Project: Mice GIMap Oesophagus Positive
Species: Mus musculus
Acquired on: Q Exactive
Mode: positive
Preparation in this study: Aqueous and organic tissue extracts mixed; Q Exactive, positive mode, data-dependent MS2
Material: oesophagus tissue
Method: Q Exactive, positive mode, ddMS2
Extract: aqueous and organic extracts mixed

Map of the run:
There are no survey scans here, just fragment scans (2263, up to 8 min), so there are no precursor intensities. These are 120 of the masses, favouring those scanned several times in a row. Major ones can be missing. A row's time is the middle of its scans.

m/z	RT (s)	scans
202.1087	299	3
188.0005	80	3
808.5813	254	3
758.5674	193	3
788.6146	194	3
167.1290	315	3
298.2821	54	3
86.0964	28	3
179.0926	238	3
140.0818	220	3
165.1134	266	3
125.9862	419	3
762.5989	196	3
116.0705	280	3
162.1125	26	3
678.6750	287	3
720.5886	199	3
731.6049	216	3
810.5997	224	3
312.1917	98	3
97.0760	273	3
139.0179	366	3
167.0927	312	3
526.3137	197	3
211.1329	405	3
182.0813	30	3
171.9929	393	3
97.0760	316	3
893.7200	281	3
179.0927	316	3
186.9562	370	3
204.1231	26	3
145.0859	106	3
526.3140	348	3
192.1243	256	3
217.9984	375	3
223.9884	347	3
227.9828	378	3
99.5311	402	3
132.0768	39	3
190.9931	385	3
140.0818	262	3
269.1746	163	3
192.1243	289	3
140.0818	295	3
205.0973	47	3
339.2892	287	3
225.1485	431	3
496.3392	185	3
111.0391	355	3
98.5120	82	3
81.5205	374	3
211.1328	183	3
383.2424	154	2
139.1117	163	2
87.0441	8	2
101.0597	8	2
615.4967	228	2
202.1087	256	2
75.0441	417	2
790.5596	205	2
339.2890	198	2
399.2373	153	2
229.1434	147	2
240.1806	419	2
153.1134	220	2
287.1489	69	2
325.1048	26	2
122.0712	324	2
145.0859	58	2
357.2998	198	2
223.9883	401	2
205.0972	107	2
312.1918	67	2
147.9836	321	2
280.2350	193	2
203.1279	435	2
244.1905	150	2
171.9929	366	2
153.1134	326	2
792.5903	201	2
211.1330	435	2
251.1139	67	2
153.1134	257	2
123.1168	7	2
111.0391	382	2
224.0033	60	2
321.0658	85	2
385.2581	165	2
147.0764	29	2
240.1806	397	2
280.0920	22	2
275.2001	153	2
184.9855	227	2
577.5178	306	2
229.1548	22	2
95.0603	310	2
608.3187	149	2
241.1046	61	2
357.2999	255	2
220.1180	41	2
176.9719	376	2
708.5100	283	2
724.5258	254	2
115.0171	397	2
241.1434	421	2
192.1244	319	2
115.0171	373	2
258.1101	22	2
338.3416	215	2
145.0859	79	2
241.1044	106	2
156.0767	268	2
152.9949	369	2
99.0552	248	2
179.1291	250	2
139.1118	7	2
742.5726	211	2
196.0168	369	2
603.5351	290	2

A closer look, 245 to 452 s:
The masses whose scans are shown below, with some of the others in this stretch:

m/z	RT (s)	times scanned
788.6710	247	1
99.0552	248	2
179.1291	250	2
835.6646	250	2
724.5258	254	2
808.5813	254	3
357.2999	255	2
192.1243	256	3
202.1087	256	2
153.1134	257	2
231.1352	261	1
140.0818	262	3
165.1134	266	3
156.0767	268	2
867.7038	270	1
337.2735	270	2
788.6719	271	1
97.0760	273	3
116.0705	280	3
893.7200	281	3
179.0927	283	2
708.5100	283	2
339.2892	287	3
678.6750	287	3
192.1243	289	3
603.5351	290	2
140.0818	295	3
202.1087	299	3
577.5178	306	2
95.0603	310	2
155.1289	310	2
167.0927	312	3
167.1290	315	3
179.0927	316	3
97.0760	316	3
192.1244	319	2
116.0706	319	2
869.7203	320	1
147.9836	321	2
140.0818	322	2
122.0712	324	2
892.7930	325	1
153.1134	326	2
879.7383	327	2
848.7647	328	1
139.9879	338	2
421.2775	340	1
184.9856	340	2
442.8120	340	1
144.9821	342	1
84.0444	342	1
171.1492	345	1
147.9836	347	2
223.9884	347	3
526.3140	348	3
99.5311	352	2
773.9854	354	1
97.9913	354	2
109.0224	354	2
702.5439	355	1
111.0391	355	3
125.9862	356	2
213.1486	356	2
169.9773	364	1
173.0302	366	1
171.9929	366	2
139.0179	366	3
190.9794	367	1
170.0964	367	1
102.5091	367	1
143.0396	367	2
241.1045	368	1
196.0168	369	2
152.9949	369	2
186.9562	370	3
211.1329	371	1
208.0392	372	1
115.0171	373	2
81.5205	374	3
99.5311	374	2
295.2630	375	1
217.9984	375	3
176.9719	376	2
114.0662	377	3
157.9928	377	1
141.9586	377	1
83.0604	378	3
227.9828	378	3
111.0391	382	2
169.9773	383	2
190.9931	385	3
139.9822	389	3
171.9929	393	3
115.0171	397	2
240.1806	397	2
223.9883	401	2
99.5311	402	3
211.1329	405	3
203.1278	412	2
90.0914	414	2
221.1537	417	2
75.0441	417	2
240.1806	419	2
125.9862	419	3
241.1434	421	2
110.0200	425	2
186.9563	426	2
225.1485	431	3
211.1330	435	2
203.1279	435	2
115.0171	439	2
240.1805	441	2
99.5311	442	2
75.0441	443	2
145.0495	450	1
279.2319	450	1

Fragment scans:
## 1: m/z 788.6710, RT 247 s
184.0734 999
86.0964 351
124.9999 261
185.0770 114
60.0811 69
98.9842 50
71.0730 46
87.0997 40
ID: Low-mass fragments fit 86.0964 C5H12N+, 60.0811 C3H10N+.

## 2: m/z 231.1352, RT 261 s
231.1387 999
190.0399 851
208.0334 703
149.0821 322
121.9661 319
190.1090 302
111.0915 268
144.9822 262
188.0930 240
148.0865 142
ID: Low-mass fragments fit 149.0821 C7H9N4+, 148.0865 C8H10N3+, 111.0915 C6H11N2+.

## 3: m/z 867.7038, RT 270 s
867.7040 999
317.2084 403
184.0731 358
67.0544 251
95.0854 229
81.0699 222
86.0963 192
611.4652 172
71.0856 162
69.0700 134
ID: Low-mass fragments fit 95.0854 C7H11+, 86.0963 C5H12N+, 81.0699 C6H9+, 71.0856 C5H11+, 67.0544 C5H7+.

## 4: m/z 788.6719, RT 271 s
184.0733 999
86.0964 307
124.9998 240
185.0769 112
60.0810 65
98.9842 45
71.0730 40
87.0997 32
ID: Low-mass fragments fit 86.0964 C5H12N+, 60.0810 C3H10N+.

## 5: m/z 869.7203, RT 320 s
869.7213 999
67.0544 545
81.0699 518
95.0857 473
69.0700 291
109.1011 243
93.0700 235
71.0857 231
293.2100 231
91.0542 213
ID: Low-mass fragments fit 109.1011 C8H13+, 95.0857 C7H11+, 81.0699 C6H9+, 69.0700 C5H9+, 67.0544 C5H7+.

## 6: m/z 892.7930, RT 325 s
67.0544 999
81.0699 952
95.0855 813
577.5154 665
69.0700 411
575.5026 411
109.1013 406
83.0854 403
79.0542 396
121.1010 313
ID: Low-mass fragments fit 109.1013 C8H13+, 95.0855 C7H11+, 81.0699 C6H9+, 69.0700 C5H9+, 67.0544 C5H7+.

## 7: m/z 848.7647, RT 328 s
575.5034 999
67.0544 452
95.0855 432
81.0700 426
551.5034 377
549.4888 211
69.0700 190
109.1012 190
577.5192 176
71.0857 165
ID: Ion formula probably C53H100NO6+. What was isolated is the M+2 isotope of that ion. Estimated probability 0.50.

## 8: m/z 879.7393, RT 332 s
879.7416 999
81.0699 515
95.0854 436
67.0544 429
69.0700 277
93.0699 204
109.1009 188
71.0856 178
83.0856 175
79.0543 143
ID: Low-mass fragments fit 95.0854 C7H11+, 93.0699 C7H9+, 81.0699 C6H9+, 69.0700 C5H9+, 67.0544 C5H7+.

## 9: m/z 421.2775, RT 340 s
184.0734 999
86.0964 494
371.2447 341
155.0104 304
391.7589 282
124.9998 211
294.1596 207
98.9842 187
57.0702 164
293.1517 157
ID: Low-mass fragments fit 86.0964 C5H12N+, 57.0702 C4H9+.

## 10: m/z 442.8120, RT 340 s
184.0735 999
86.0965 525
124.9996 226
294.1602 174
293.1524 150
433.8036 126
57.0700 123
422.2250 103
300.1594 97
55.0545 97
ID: Low-mass fragments fit 86.0965 C5H12N+, 57.0700 C4H9+, 55.0545 C4H7+.

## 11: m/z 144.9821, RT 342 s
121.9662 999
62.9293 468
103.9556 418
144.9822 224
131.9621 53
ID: Likely inorganic or metal-containing ion. Estimated probability 0.80.

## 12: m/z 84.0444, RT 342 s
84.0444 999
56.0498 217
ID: Ion C4H6NO+, likely [M+H]+ of C4H5NO; structure open. Estimated probability 0.80.

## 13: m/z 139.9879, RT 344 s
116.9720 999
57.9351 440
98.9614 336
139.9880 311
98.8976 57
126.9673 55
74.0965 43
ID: Likely inorganic or metal-containing ion. Estimated probability 0.80.

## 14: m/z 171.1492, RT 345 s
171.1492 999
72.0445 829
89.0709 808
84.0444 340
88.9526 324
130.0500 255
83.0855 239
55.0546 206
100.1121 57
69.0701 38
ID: Ion C9H19N2O+, likely [M+H]+ of C9H18N2O; structure open. Estimated probability 0.88.
Structure candidates for C9H18N2O [M+H]+, most likely first:
  0.47 3-Cyclohexyl-1,1-dimethylurea, CN(C)C(=O)NC1CCCCC1
  0.53 something else

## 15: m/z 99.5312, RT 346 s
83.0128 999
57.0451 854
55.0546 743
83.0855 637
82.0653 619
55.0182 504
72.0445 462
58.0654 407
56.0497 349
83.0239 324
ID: No confident match or formula.

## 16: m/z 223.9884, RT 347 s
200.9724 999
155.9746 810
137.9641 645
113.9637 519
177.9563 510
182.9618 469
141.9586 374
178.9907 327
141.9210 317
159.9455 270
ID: Likely inorganic or metal-containing ion. Estimated probability 0.80.

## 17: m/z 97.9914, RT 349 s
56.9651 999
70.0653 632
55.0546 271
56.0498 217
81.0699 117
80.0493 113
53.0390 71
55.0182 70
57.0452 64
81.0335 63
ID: No annotation.

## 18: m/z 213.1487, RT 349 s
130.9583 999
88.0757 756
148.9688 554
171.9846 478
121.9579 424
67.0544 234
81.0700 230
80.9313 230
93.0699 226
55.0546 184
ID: The ion is C12H21O3+. Some main peaks are unassigned, so the spectrum may be mixed.

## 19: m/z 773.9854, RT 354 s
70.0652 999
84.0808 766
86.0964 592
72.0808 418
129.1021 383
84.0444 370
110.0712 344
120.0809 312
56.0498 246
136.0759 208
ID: Low-mass fragments fit 129.1021 C6H13N2O+, 86.0964 C5H12N+, 84.0808 C5H10N+, 72.0808 C4H10N+, 70.0652 C4H8N+.

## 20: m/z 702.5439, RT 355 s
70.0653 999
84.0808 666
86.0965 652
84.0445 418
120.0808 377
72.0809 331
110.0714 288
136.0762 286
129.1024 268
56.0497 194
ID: The ion is C39H77NO7P+. Estimated probability 0.90. Class: Glycerophospholipids. This scan alone may not settle the call.

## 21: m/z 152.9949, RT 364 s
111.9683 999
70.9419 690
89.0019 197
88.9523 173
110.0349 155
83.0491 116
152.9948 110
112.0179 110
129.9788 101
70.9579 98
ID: Likely inorganic or metal-containing ion. This scan alone may not settle the call. Estimated probability 0.78.

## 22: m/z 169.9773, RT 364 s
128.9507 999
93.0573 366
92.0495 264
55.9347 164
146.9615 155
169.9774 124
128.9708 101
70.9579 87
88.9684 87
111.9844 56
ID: Likely iron adduct ion: FeC4H6N2O2+. Estimated probability 0.97.

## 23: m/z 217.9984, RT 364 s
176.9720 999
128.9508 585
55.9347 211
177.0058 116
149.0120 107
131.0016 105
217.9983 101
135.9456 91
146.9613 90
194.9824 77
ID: Likely inorganic or metal-containing ion. Estimated probability 0.80.

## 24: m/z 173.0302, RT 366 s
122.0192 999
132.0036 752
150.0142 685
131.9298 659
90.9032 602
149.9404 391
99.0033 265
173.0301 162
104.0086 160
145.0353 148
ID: Likely inorganic or metal-containing ion. Estimated probability 0.80.

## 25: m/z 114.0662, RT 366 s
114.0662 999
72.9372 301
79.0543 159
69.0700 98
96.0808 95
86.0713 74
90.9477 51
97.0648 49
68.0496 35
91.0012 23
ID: The ion is C4H8N3O+.

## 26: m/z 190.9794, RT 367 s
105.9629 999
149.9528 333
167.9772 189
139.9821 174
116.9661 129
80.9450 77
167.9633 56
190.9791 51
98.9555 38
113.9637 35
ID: Likely inorganic or metal-containing ion. Estimated probability 0.80.

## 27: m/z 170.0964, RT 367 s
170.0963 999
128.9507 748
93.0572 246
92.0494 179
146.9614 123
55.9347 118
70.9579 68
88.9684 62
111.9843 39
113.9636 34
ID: The ion is C12H12N+.

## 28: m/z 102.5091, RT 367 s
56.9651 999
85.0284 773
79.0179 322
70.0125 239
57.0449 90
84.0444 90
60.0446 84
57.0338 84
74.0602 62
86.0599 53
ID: No confident match or formula.

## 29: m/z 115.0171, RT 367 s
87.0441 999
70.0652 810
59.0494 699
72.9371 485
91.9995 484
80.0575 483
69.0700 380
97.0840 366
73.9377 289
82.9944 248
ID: Unknown.

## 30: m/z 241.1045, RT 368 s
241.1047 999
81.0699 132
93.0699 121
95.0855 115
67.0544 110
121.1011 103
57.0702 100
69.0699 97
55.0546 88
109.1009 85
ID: Ion formula probably C10H18NaO5+. Estimated probability 0.71.

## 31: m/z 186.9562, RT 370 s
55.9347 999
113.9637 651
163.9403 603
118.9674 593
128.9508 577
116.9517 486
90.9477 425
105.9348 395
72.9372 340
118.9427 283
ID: Likely inorganic or metal-containing ion. Estimated probability 0.80.

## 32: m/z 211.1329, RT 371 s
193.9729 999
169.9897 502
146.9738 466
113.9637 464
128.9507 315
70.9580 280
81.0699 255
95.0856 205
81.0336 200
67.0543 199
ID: Peaks explained: 95.0856 C7H11+, 81.0699 C6H9+, 81.0336 C5H5O+, 67.0543 C5H7+. Ion formula probably C12H19O3+. Some main peaks are unassigned, so the spectrum may be mixed.

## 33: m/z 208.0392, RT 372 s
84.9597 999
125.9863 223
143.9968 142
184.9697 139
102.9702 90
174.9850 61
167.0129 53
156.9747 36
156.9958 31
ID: Likely calcium adduct ion: CaC7H10N3O2+. Estimated probability 0.66.

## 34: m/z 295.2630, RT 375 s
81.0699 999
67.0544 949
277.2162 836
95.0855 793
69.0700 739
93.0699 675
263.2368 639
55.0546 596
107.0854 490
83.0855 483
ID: A weak lead: FA 18:1;O methyl ester, C19H36O3, [M+H-H2O]+. Estimated probability 0.65.

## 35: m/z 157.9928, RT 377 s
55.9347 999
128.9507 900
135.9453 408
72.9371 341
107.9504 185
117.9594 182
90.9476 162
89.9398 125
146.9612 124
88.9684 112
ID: Likely inorganic or metal-containing ion. Estimated probability 0.80.

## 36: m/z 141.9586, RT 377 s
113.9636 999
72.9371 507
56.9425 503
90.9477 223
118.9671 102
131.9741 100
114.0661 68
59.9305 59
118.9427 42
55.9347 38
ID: Likely inorganic or metal-containing ion. Estimated probability 0.80.

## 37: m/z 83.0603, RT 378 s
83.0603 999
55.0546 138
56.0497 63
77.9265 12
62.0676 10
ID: Ion C4H7N2+, likely [M+H]+ of C4H6N2; structure open.

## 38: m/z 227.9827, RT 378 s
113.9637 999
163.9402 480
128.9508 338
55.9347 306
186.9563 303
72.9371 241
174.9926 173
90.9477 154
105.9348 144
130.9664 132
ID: Likely inorganic or metal-containing ion. Estimated probability 0.80.

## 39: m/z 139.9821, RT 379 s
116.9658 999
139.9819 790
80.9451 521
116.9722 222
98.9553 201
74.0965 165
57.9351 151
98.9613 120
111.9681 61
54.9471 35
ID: Likely inorganic or metal-containing ion. This scan alone may not settle the call. Estimated probability 0.78.

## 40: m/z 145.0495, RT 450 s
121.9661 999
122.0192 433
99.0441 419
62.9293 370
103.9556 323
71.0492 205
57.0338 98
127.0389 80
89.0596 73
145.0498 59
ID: Peaks explained: 99.0441 C5H7O2+, 71.0492 C4H7O+, 57.0338 C3H5O+. The ion is C6H9O4+. Some main peaks are unassigned, so the spectrum may be mixed.

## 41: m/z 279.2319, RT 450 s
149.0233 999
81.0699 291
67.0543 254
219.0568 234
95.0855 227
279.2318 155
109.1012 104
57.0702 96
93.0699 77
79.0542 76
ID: The ion is C18H31O2+. Possibly formed in the source.

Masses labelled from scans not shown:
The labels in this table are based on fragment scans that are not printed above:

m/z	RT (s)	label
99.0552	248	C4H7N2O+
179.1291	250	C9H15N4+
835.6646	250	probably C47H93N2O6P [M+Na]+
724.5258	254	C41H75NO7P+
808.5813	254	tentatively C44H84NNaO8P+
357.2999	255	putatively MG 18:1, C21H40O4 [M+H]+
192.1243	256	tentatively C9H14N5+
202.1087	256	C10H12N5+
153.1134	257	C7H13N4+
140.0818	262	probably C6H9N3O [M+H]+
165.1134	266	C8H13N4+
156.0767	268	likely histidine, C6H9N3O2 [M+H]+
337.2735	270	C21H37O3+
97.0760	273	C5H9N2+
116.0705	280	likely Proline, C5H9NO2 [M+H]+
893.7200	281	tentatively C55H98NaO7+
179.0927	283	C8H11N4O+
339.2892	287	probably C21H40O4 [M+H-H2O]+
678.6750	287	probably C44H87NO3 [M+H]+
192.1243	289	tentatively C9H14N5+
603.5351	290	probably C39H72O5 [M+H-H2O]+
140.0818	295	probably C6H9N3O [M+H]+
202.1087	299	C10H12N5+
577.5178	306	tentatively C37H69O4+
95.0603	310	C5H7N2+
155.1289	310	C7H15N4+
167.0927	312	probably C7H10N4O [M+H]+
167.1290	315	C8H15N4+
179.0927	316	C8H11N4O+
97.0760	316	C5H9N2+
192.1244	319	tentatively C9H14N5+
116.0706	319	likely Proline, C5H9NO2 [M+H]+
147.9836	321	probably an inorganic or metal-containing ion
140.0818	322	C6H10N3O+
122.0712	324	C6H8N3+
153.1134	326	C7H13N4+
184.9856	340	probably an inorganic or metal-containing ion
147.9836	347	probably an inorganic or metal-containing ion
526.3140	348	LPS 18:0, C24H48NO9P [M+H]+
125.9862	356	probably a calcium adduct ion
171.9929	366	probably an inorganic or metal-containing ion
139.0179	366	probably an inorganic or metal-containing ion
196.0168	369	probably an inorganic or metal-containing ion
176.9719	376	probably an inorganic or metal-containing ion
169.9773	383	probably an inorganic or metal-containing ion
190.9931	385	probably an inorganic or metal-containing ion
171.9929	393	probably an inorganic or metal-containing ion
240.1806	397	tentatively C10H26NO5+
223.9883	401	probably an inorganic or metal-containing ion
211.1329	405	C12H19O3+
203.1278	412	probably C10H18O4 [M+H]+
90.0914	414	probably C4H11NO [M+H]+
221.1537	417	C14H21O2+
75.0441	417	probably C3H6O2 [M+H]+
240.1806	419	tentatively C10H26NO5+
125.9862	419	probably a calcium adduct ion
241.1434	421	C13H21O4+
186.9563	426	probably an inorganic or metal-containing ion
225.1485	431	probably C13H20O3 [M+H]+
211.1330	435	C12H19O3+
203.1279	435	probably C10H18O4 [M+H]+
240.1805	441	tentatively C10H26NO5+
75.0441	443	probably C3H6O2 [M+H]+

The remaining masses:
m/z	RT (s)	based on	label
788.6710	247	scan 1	unknown
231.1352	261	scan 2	unknown
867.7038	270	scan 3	unknown
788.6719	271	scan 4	unknown
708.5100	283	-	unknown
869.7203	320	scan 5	unknown
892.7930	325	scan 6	unknown
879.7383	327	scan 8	unknown
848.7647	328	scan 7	perhaps an isotope peak of C53H100NO6+
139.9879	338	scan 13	probably an inorganic or metal-containing ion
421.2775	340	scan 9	unknown
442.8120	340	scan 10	unknown
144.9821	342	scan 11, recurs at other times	probably an inorganic or metal-containing ion (perhaps background, or a peak's tail)
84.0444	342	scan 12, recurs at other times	probably C4H5NO [M+H]+ (perhaps background, or a peak's tail)
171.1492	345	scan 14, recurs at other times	probably C9H18N2O [M+H]+ (perhaps background, or a peak's tail)
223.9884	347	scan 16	probably an inorganic or metal-containing ion
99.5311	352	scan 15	unknown
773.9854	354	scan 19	unknown
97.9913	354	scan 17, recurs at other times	unknown (perhaps background, or a peak's tail)
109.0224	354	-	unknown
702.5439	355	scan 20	probably C39H77NO7P+
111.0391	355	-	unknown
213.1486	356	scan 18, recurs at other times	probably C12H21O3+ (the spectrum may be mixed) (perhaps background, or a peak's tail)
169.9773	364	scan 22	probably an iron adduct ion
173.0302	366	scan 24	probably an inorganic or metal-containing ion
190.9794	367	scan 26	probably an inorganic or metal-containing ion
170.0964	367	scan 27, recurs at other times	probably C12H12N+ (perhaps background, or a peak's tail)
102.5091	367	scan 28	unknown
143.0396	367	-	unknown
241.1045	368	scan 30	tentatively C10H18NaO5+
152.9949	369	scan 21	probably an inorganic or metal-containing ion
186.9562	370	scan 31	probably an inorganic or metal-containing ion
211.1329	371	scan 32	tentatively C12H19O3+ (the spectrum may be mixed)
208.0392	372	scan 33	probably a calcium adduct ion
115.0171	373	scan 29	unknown
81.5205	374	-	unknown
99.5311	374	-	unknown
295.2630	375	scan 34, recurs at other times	tentatively FA 18:1;O methyl ester, C19H36O3 [M+H-H2O]+ (perhaps background, or a peak's tail)
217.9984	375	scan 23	probably an inorganic or metal-containing ion
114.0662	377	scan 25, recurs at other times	probably C4H8N3O+ (perhaps background, or a peak's tail)
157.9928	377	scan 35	probably an inorganic or metal-containing ion
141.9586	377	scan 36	probably an inorganic or metal-containing ion
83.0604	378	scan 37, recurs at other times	probably C4H6N2 [M+H]+ (perhaps background, or a peak's tail)
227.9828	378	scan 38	probably an inorganic or metal-containing ion
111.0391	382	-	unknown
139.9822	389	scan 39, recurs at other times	probably an inorganic or metal-containing ion (perhaps background, or a peak's tail)
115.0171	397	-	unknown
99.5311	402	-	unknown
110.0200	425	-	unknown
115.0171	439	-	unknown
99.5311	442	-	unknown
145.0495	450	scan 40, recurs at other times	probably C6H9O4+ (the spectrum may be mixed) (perhaps background, or a peak's tail)
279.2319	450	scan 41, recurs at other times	probably C18H31O2+ (perhaps background, or a peak's tail)